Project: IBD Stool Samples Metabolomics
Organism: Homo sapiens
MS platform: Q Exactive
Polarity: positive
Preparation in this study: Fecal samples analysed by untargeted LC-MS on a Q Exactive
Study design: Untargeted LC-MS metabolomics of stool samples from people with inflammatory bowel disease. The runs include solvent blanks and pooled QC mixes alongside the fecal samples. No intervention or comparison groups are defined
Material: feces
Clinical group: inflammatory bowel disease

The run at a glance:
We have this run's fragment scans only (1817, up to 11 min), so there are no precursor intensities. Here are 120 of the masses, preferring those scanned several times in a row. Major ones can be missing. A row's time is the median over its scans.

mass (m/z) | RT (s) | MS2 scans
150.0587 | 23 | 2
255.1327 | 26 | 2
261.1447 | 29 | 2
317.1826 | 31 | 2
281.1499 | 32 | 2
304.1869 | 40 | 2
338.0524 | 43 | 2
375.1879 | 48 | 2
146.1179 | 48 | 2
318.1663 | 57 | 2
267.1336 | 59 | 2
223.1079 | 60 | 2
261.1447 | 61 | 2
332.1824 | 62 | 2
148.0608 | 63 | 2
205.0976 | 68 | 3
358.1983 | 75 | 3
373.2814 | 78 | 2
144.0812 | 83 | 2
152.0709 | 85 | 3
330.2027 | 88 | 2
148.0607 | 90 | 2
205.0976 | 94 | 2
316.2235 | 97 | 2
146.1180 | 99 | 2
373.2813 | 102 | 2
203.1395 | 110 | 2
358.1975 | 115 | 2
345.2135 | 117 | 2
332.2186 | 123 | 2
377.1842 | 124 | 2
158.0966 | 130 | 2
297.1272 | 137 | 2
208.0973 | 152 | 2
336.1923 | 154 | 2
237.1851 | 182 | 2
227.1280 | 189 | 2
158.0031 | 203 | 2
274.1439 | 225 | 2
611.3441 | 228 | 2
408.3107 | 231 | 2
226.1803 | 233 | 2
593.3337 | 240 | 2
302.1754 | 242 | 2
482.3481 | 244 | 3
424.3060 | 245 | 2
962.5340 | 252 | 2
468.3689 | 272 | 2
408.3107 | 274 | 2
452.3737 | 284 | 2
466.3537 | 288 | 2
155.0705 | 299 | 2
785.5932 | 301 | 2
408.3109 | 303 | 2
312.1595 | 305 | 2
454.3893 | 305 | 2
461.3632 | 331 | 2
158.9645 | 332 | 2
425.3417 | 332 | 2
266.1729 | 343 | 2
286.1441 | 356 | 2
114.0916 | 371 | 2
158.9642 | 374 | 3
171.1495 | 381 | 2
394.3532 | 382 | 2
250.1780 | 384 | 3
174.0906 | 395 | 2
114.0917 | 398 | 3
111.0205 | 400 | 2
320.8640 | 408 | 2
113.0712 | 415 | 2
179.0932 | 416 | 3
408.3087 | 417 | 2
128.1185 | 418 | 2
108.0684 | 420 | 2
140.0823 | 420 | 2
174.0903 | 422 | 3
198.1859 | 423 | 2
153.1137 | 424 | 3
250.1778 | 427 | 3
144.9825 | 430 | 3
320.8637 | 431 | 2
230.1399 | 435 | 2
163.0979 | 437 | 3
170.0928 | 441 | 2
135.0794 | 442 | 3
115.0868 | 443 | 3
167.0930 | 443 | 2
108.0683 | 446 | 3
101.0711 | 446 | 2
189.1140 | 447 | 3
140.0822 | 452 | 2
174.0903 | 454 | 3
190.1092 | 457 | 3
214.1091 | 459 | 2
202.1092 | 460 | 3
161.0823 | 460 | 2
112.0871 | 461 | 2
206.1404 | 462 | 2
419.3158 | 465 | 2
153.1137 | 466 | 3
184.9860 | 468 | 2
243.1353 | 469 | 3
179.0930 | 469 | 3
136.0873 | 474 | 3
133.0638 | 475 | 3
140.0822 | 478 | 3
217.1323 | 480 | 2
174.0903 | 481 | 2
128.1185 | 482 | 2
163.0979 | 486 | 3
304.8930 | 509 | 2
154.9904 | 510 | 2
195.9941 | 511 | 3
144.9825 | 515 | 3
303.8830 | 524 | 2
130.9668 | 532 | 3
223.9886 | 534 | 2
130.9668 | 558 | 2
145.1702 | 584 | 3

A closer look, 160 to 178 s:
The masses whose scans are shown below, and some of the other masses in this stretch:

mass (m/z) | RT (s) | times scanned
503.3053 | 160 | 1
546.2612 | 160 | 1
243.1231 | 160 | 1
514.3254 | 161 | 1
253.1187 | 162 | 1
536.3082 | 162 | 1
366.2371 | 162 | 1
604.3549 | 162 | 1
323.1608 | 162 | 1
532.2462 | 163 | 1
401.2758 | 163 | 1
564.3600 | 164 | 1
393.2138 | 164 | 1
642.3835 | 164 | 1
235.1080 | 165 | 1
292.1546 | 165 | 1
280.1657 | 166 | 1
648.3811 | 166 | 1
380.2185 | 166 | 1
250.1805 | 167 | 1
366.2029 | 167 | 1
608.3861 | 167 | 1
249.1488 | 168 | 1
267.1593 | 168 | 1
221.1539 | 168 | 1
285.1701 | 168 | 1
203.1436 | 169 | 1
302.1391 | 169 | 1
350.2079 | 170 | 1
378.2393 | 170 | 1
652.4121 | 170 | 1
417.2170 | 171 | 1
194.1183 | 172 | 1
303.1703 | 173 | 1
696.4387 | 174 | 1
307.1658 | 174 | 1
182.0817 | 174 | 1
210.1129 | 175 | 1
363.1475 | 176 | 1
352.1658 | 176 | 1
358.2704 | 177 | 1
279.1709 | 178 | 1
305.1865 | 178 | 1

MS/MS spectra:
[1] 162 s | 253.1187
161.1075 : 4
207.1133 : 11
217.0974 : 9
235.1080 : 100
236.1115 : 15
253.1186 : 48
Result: C12H17N2O4+; most likely C12H16N2O4 as [M+H]+. No structure assigned. Confidence 0.97.
Structure candidates for C12H16N2O4 [M+H]+, most likely first:
3-ethyl-2,5-pyrazinedipropanoic acid, CCc1nc(CCC(=O)O)cnc1CCC(=O)O 0.32
Cc1nc(CCC(=O)O)c(C)nc1CCC(=O)O 0.13
OCC1Cc2nc3c(nc2CO1)C(CO)OCC3 0.05
something else 0.50
Fragment ions:
m/z 253.1186 precursor
m/z 235.1080 C12H15N2O3+ (loss of H2O)
m/z 217.0974 C12H13N2O2+ (loss of 2 H2O)
m/z 207.1133 C11H15N2O2+ (loss of CH2O2)
m/z 161.1075 C10H13N2+ (loss of C2H4O4)

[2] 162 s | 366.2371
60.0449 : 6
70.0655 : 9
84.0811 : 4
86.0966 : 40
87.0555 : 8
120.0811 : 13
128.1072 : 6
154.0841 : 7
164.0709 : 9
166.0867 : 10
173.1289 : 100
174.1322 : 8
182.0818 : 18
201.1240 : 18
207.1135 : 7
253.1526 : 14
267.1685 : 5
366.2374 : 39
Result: C17H33N3NaO4+; most likely C17H33N3O4 as [M+Na]+. No structure assigned. Confidence 0.95.
Fragment ions:
m/z 366.2374 precursor
m/z 267.1685 C12H24N2NaO3+ (loss of C5H9NO)
m/z 253.1526 C11H22N2NaO3+
m/z 201.1240 C9H17N2O3+
m/z 182.0818 C9H12NO3+
m/z 173.1289 C8H17N2O2+
m/z 166.0867 C9H12NO2+
m/z 164.0709 C9H10NO2+
m/z 154.0841 C6H13NNaO2+
m/z 128.1072 C7H14NO+
m/z 120.0811 C8H10N+
m/z 87.0555 C3H7N2O+
m/z 86.0966 C5H12N+
m/z 84.0811 C5H10N+
m/z 70.0655 C4H8N+
m/z 60.0449 C2H6NO+

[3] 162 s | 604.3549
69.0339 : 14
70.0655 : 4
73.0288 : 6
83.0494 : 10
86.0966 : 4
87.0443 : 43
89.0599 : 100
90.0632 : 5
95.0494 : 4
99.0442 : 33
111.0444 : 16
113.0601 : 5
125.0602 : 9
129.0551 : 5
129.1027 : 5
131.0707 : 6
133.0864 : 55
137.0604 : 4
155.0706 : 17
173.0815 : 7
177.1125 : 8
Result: C26H54NO14+; most likely C26H50O14 as [M+NH4]+. No structure assigned. Confidence 0.95.
Fragment ions:
m/z 177.1125 C8H17O4+
m/z 173.0815 C8H13O4+
m/z 155.0706 C8H11O3+
m/z 137.0604 C8H9O2+
m/z 133.0864 C6H13O3+
m/z 131.0707 C6H11O3+
m/z 129.0551 C6H9O3+
m/z 125.0602 C7H9O2+
m/z 113.0601 C6H9O2+
m/z 111.0444 C6H7O2+
m/z 99.0442 C5H7O2+
m/z 95.0494 C6H7O+
m/z 89.0599 C4H9O2+
m/z 87.0443 C4H7O2+
m/z 83.0494 C5H7O+
m/z 73.0288 C3H5O2+
m/z 69.0339 C4H5O+

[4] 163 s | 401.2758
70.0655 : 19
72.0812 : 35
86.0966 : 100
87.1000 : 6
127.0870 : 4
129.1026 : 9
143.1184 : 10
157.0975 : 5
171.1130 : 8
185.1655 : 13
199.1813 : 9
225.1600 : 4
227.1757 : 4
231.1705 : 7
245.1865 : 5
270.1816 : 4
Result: C19H37N4O5+; most likely C19H36N4O5 as [M+H]+. No structure assigned. Confidence 0.97. Likely class: Polypeptides.
Fragment ions:
m/z 270.1816 C13H24N3O3+
m/z 245.1865 C12H25N2O3+
m/z 231.1705 C11H23N2O3+
m/z 227.1757 C12H23N2O2+
m/z 225.1600 C12H21N2O2+
m/z 199.1813 C11H23N2O+
m/z 185.1655 C10H21N2O+
m/z 171.1130 C8H15N2O2+
m/z 157.0975 C7H13N2O2+
m/z 143.1184 C7H15N2O+
m/z 129.1026 C6H13N2O+
m/z 127.0870 C6H11N2O+
m/z 86.0966 C5H12N+
m/z 72.0812 C4H10N+
m/z 70.0655 C4H8N+

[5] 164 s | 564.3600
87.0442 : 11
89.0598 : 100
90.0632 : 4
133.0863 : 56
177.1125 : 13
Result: [M+NH4]+, C24H50O13, OCCOCCOCCOCCOCCOCCOCCOCCOCCOCCOCCOCCO, dodecaethylene glycol [level 2]. Class: Organic oxygen compounds / Organooxygen compounds.
Fragment ions:
m/z 177.1125 C8H17O4+
m/z 133.0863 C6H13O3+
m/z 89.0598 C4H9O2+
m/z 87.0442 C4H7O2+

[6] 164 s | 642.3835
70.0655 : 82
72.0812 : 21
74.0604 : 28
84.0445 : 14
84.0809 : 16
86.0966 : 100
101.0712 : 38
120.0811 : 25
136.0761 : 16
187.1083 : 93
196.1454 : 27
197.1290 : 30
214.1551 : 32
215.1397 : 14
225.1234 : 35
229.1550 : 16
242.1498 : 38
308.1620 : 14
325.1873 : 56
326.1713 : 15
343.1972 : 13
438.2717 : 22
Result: C29H52N7O9+; most likely C29H51N7O9 as [M+H]+. No structure assigned. Confidence 0.98. Likely class: Carboxylic acids and derivatives.
Fragment ions:
m/z 326.1713 C15H24N3O5+
m/z 242.1498 C11H20N3O3+
m/z 229.1550 C11H21N2O3+
m/z 225.1234 C11H17N2O3+
m/z 215.1397 C10H19N2O3+
m/z 214.1551 C10H20N3O2+
m/z 197.1290 C10H17N2O2+
m/z 196.1454 C10H18N3O+
m/z 187.1083 C8H15N2O3+
m/z 136.0761 C8H10NO+
m/z 120.0811 C8H10N+
m/z 101.0712 C4H9N2O+
m/z 86.0966 C5H12N+
m/z 84.0809 C5H10N+
m/z 84.0445 C4H6NO+
m/z 74.0604 C3H8NO+
m/z 72.0812 C4H10N+
m/z 70.0655 C4H8N+

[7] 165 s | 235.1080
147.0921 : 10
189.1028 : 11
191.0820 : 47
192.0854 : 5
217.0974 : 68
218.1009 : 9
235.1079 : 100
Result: Comes out with scan 1, and together they fit one molecule, C12H16N2O4, as [M+H]+ there and [M+H-H2O]+ here. That would make the ion C12H15N2O3+.
Fragment ions:
m/z 235.1079 precursor
m/z 217.0974 C12H13N2O2+ (loss of H2O)
m/z 191.0820 C10H11N2O2+ (loss of C2H4O)
m/z 189.1028 C11H13N2O+ (loss of CH2O2)
m/z 147.0921 C9H11N2+ (loss of C3H4O3)

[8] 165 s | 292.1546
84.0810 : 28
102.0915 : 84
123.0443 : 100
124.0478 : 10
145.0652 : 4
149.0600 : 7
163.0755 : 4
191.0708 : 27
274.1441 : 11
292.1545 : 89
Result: Composition C16H22NO4+; not identified further. Confidence 0.99.
Fragment ions:
m/z 292.1545 precursor
m/z 274.1441 C16H20NO3+ (loss of H2O)
m/z 191.0708 C11H11O3+
m/z 163.0755 C10H11O2+
m/z 149.0600 C9H9O2+
m/z 145.0652 C10H9O+
m/z 123.0443 C7H7O2+
m/z 102.0915 C5H12NO+
m/z 84.0810 C5H10N+

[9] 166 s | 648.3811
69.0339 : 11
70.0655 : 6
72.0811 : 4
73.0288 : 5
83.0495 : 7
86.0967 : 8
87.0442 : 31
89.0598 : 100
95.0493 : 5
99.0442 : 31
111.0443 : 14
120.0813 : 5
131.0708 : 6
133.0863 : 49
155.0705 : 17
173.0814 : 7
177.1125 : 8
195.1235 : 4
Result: C28H58NO15+; most likely C28H54O15 as [M+NH4]+. No structure assigned. Confidence 0.94.
Structure candidates for C28H54O15 [M+NH4]+, most likely first:
OCCOCCOCCOCCOCCOCCOC1COC2C(OCCOCCOCCOCCOCCO)COC12 (in silico) 0.14
something else 0.86
Fragment ions:
m/z 195.1235 C8H19O5+
m/z 177.1125 C8H17O4+
m/z 173.0814 C8H13O4+
m/z 155.0705 C8H11O3+
m/z 133.0863 C6H13O3+
m/z 131.0708 C6H11O3+
m/z 111.0443 C6H7O2+
m/z 99.0442 C5H7O2+
m/z 95.0493 C6H7O+
m/z 89.0598 C4H9O2+
m/z 87.0442 C4H7O2+
m/z 83.0495 C5H7O+
m/z 73.0288 C3H5O2+
m/z 69.0339 C4H5O+

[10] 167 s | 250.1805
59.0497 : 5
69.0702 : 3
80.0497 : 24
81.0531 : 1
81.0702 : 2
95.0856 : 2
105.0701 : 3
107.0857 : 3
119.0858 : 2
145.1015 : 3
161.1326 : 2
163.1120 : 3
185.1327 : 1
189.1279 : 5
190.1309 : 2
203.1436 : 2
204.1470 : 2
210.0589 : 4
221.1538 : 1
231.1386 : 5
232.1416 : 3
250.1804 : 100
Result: Composition C15H24NO2+; not identified further. Confidence 0.99.
Fragment ions:
m/z 250.1804 precursor
m/z 221.1538 C14H21O2+ (loss of CH3N)
m/z 203.1436 C14H19O+ (loss of CH5NO)
m/z 189.1279 C13H17O+ (loss of C2H7NO)
m/z 185.1327 C14H17+
m/z 163.1120 C11H15O+ (loss of C4H9NO)
m/z 161.1326 C12H17+ (loss of C3H7NO2)
m/z 145.1015 C11H13+
m/z 119.0858 C9H11+
m/z 107.0857 C8H11+
m/z 105.0701 C8H9+
m/z 95.0856 C7H11+
m/z 81.0702 C6H9+
m/z 80.0497 C5H6N+
m/z 69.0702 C5H9+
m/z 59.0497 C3H7O+

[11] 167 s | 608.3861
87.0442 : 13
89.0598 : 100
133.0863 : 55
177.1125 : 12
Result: Level 3: C26H54O14 | [M+NH4]+ | HO-PEG13-OH or isomer | OCCOCCOCCOCCOCCOCCOCCOCCOCCOCCOCCOCCOCCO.
Fragment ions:
m/z 177.1125 C8H17O4+
m/z 133.0863 C6H13O3+
m/z 89.0598 C4H9O2+
m/z 87.0442 C4H7O2+

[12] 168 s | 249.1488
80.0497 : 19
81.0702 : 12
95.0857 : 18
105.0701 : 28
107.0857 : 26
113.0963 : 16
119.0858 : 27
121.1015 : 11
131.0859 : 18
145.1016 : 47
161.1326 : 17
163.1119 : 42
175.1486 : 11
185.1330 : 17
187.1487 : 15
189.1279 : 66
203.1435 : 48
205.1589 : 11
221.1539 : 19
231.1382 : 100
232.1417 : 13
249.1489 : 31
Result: Composition C15H21O3+; not identified further. Confidence 1.00.
Fragment ions:
m/z 249.1489 precursor
m/z 231.1382 C15H19O2+ (loss of H2O)
m/z 221.1539 C14H21O2+ (loss of CO)
m/z 205.1589 C14H21O+ (loss of CO2)
m/z 203.1435 C14H19O+ (loss of CH2O2)
m/z 189.1279 C13H17O+ (loss of C2H4O2)
m/z 187.1487 C14H19+ (loss of CH2O3)
m/z 185.1330 C14H17+ (loss of CH2O2 + H2O)
m/z 175.1486 C13H19+ (loss of C2H2O3)
m/z 163.1119 C11H15O+ (loss of C4H6O2)
m/z 161.1326 C12H17+ (loss of C3H4O3)
m/z 145.1016 C11H13+
m/z 131.0859 C10H11+
m/z 121.1015 C9H13+
m/z 119.0858 C9H11+
m/z 113.0963 C7H13O+
m/z 107.0857 C8H11+
m/z 105.0701 C8H9+
m/z 95.0857 C7H11+
m/z 81.0702 C6H9+

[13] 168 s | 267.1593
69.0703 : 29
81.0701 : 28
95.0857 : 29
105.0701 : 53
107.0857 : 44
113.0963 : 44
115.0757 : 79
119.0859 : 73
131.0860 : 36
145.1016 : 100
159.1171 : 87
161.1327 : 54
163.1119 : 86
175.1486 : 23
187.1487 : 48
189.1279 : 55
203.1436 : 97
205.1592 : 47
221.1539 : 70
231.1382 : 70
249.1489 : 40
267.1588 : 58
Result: Composition C15H23O4+; not identified further. Confidence 1.00.
Fragment ions:
m/z 267.1588 precursor
m/z 249.1489 C15H21O3+ (loss of H2O)
m/z 231.1382 C15H19O2+ (loss of 2 H2O)
m/z 221.1539 C14H21O2+ (loss of CH2O2)
m/z 205.1592 C14H21O+ (loss of CH2O3)
m/z 203.1436 C14H19O+ (loss of CH2O2 + H2O)
m/z 189.1279 C13H17O+ (loss of C2H6O3)
m/z 187.1487 C14H19+ (loss of CH4O4)
m/z 175.1486 C13H19+ (loss of C2H4O4)
m/z 163.1119 C11H15O+
m/z 161.1327 C12H17+
m/z 159.1171 C12H15+
m/z 145.1016 C11H13+
m/z 131.0860 C10H11+
m/z 119.0859 C9H11+
m/z 115.0757 C6H11O2+
m/z 113.0963 C7H13O+
m/z 107.0857 C8H11+
m/z 105.0701 C8H9+
m/z 95.0857 C7H11+
m/z 81.0701 C6H9+
m/z 69.0703 C5H9+

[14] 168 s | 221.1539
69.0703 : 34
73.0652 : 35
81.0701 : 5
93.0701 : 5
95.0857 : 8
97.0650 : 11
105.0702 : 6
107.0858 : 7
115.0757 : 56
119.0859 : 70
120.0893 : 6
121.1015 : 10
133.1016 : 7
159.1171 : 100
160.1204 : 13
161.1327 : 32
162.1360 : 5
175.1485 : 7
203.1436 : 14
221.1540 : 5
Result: Composition C14H21O2+; not identified further. Confidence 1.00.
Fragment ions:
m/z 221.1540 precursor
m/z 203.1436 C14H19O+ (loss of H2O)
m/z 175.1485 C13H19+ (loss of CH2O2)
m/z 161.1327 C12H17+ (loss of C2H4O2)
m/z 159.1171 C12H15+ (loss of C2H6O2)
m/z 133.1016 C10H13+ (loss of C4H8O2)
m/z 121.1015 C9H13+
m/z 119.0859 C9H11+
m/z 115.0757 C6H11O2+
m/z 107.0858 C8H11+
m/z 105.0702 C8H9+
m/z 97.0650 C6H9O+
m/z 95.0857 C7H11+
m/z 93.0701 C7H9+
m/z 81.0701 C6H9+
m/z 73.0652 C4H9O+
m/z 69.0703 C5H9+

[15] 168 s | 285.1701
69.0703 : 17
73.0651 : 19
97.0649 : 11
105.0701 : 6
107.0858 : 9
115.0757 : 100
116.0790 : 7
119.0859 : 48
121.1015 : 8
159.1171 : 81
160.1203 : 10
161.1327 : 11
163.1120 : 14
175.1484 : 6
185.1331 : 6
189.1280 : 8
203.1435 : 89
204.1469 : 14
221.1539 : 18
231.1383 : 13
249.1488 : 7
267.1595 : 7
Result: Composition C15H25O5+; not identified further. Confidence 0.99.
Fragment ions:
m/z 267.1595 C15H23O4+ (loss of H2O)
m/z 249.1488 C15H21O3+ (loss of 2 H2O)
m/z 231.1383 C15H19O2+ (loss of 3 H2O)
m/z 221.1539 C14H21O2+ (loss of CH2O2 + H2O)
m/z 203.1435 C14H19O+
m/z 189.1280 C13H17O+
m/z 185.1331 C14H17+
m/z 175.1484 C13H19+
m/z 163.1120 C11H15O+
m/z 161.1327 C12H17+
m/z 159.1171 C12H15+
m/z 121.1015 C9H13+
m/z 119.0859 C9H11+
m/z 115.0757 C6H11O2+
m/z 107.0858 C8H11+
m/z 105.0701 C8H9+
m/z 97.0649 C6H9O+
m/z 73.0651 C4H9O+
m/z 69.0703 C5H9+

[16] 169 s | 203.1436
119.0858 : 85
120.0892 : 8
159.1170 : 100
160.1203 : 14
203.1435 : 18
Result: Composition C14H19O+; not identified further. Confidence 0.99.
Fragment ions:
m/z 203.1435 precursor
m/z 159.1170 C12H15+ (loss of C2H4O)
m/z 119.0858 C9H11+ (loss of C5H8O)

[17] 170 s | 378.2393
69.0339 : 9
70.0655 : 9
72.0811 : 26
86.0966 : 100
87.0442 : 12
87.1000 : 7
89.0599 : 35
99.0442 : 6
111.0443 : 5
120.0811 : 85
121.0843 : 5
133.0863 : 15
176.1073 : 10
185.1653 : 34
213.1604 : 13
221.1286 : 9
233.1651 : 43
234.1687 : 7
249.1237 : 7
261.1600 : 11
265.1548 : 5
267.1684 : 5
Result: C20H32N3O4+; most likely C20H31N3O4 as [M+H]+. No structure assigned. Confidence 0.96.
Structure candidates for C20H31N3O4 [M+H]+, most likely first:
Ile-Phe-Val, CCC(C)C(N)C(=O)NC(Cc1ccccc1)C(=O)NC(C(=O)O)C(C)C 0.23
Leu-Phe-Val, CC(C)CC(N)C(=O)NC(Cc1ccccc1)C(=O)NC(C(=O)O)C(C)C 0.05
Leu-Val-Phe, CC(C)CC(N)C(=O)NC(C(=O)NC(Cc1ccccc1)C(=O)O)C(C)C 0.04
something else 0.68
Fragment ions:
m/z 265.1548 C14H21N2O3+
m/z 261.1600 C15H21N2O2+
m/z 249.1237 C13H17N2O3+
m/z 233.1651 C14H21N2O+
m/z 221.1286 C12H17N2O2+
m/z 213.1604 C11H21N2O2+
m/z 185.1653 C10H21N2O+
m/z 176.1073 C11H14NO+
m/z 120.0811 C8H10N+
m/z 111.0443 C6H7O2+
m/z 99.0442 C5H7O2+
m/z 87.0442 C4H7O2+
m/z 86.0966 C5H12N+
m/z 72.0811 C4H10N+
m/z 70.0655 C4H8N+
m/z 69.0339 C4H5O+

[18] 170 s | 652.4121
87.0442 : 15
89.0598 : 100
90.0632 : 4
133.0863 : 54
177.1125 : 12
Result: [M+NH4]+ of C28H58O15. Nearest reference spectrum HO-PEG14-OH, OCCOCCOCCOCCOCCOCCOCCOCCOCCOCCOCCOCCOCCOCCO; the fit is partial, so an isomer is as likely.
Fragment ions:
m/z 177.1125 C8H17O4+
m/z 133.0863 C6H13O3+
m/z 89.0598 C4H9O2+
m/z 87.0442 C4H7O2+

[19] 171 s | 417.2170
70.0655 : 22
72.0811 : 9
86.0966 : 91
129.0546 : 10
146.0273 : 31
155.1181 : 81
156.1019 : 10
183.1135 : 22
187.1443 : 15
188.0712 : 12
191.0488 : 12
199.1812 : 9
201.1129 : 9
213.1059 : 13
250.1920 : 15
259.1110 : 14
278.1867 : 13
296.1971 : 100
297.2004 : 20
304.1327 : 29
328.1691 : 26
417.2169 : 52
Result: Composition C18H33N4O5S+; not identified further. Confidence 0.99.
Fragment ions:
m/z 417.2169 precursor
m/z 328.1691 C15H26N3O3S+ (loss of C3H7NO2)
m/z 304.1327 C12H22N3O4S+
m/z 296.1971 C15H26N3O3+
m/z 278.1867 C15H24N3O2+
m/z 259.1110 C11H19N2O3S+
m/z 250.1920 C14H24N3O+
m/z 213.1059 C10H17N2OS+
m/z 199.1812 C11H23N2O+
m/z 188.0712 C11H10NO2+
m/z 187.1443 C9H19N2O2+
m/z 183.1135 C9H15N2O2+
m/z 156.1019 C8H14NO2+
m/z 155.1181 C8H15N2O+
m/z 146.0273 C5H8NO2S+
m/z 129.0546 C6H9O3+
m/z 86.0966 C5H12N+
m/z 72.0811 C4H10N+
m/z 70.0655 C4H8N+

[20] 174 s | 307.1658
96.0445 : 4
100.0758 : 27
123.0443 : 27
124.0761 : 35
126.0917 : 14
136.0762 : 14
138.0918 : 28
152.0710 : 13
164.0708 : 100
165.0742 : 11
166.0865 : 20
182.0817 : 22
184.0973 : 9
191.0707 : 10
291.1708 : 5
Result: Ion formula probably C16H23N2O4+. Confidence 0.77.
Fragment ions:
m/z 191.0707 C11H11O3+
m/z 184.0973 C9H14NO3+
m/z 182.0817 C9H12NO3+
m/z 166.0865 C9H12NO2+
m/z 164.0708 C9H10NO2+
m/z 152.0710 C8H10NO2+
m/z 138.0918 C8H12NO+
m/z 136.0762 C8H10NO+
m/z 126.0917 C7H12NO+
m/z 124.0761 C7H10NO+
m/z 123.0443 C7H7O2+
m/z 100.0758 C5H10NO+
m/z 96.0445 C5H6NO+

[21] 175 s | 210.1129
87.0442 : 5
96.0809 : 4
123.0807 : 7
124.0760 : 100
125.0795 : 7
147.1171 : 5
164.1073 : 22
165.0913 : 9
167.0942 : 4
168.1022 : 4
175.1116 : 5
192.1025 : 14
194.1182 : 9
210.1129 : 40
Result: Composition C11H16NO3+; not identified further. Confidence 0.99.
Fragment ions:
m/z 210.1129 precursor
m/z 192.1025 C11H14NO2+ (loss of H2O)
m/z 168.1022 C9H14NO2+ (loss of C2H2O)
m/z 165.0913 C10H13O2+ (loss of CH3NO)
m/z 164.1073 C10H14NO+ (loss of CH2O2)
m/z 124.0760 C7H10NO+ (loss of C4H6O2)
m/z 123.0807 C8H11O+ (loss of C3H5NO2)
m/z 96.0809 C6H10N+
m/z 87.0442 C4H7O2+

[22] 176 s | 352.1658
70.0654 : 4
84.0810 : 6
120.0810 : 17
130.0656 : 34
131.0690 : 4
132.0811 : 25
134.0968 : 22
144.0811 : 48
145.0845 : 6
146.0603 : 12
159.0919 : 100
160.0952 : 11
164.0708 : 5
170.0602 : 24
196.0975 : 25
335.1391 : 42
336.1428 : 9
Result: C20H21N3O3, [M+H]+: Trp-Phe or an isomer (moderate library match). NC(Cc1c[nH]c2ccccc12)C(=O)NC(Cc1ccccc1)C(=O)O. Belongs to Organic acids and derivatives > Carboxylic acids and derivatives.
Fragment ions:
m/z 335.1391 C20H19N2O3+ (loss of NH3)
m/z 170.0602 C11H8NO+
m/z 159.0919 C10H11N2+
m/z 146.0603 C9H8NO+
m/z 144.0811 C10H10N+
m/z 132.0811 C9H10N+
m/z 130.0656 C9H8N+
m/z 120.0810 C8H10N+

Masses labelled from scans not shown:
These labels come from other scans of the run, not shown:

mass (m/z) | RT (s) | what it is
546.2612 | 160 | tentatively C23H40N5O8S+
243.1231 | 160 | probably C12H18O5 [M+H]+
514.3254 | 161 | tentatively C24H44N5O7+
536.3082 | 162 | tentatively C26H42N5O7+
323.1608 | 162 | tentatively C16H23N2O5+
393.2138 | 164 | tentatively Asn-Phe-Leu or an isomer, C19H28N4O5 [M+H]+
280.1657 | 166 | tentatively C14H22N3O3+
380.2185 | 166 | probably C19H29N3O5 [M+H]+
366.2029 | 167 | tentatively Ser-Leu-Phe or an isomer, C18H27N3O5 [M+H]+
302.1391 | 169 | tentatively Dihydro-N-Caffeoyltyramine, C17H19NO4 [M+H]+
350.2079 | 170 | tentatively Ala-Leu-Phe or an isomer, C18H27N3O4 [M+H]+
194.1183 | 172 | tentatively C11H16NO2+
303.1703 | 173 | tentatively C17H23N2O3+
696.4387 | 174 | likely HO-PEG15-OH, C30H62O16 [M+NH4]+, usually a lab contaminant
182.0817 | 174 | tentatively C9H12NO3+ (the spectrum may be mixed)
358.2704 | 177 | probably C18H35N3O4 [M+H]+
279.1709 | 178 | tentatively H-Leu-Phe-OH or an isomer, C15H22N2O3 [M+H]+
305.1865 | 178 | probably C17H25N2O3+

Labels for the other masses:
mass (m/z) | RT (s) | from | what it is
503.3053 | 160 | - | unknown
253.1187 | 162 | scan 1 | probably C12H16N2O4 [M+H]+
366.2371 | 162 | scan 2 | probably C17H33N3O4 [M+Na]+
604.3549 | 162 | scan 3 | probably C26H50O14 [M+NH4]+, in a PEG-type series, so probably a contaminant
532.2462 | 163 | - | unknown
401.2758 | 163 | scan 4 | probably C19H36N4O5 [M+H]+
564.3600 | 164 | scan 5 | putatively dodecaethylene glycol, C24H50O13 [M+NH4]+, usually a lab contaminant
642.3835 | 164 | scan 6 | probably C29H51N7O9 [M+H]+
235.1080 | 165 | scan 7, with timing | probably [M+H-H2O]+ of the molecule that gives 253.1187 (C12H16N2O4)
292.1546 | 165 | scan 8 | C16H22NO4+
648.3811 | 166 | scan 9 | probably C28H54O15 [M+NH4]+, in a PEG-type series, so probably a contaminant
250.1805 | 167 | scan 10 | C15H24NO2+
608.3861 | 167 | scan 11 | tentatively HO-PEG13-OH or an isomer, C26H54O14 [M+NH4]+, usually a lab contaminant
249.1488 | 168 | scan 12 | C15H21O3+
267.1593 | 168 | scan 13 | C15H23O4+
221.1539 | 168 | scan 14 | C14H21O2+
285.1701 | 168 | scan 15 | C15H25O5+
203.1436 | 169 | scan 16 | C14H19O+
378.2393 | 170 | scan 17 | probably C20H31N3O4 [M+H]+
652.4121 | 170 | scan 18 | tentatively HO-PEG14-OH or an isomer, C28H58O15 [M+NH4]+, usually a lab contaminant
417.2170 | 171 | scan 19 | C18H33N4O5S+
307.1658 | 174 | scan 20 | tentatively C16H23N2O4+
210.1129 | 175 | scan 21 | C11H16NO3+
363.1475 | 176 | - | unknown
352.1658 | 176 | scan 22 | tentatively Trp-Phe or an isomer, C20H21N3O3 [M+H]+

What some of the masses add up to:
- At 162 s, 2 masses probably come from one molecule, C12H16N2O4: 253.1187 [M+H]+ and 235.1080 [M+H-H2O]+.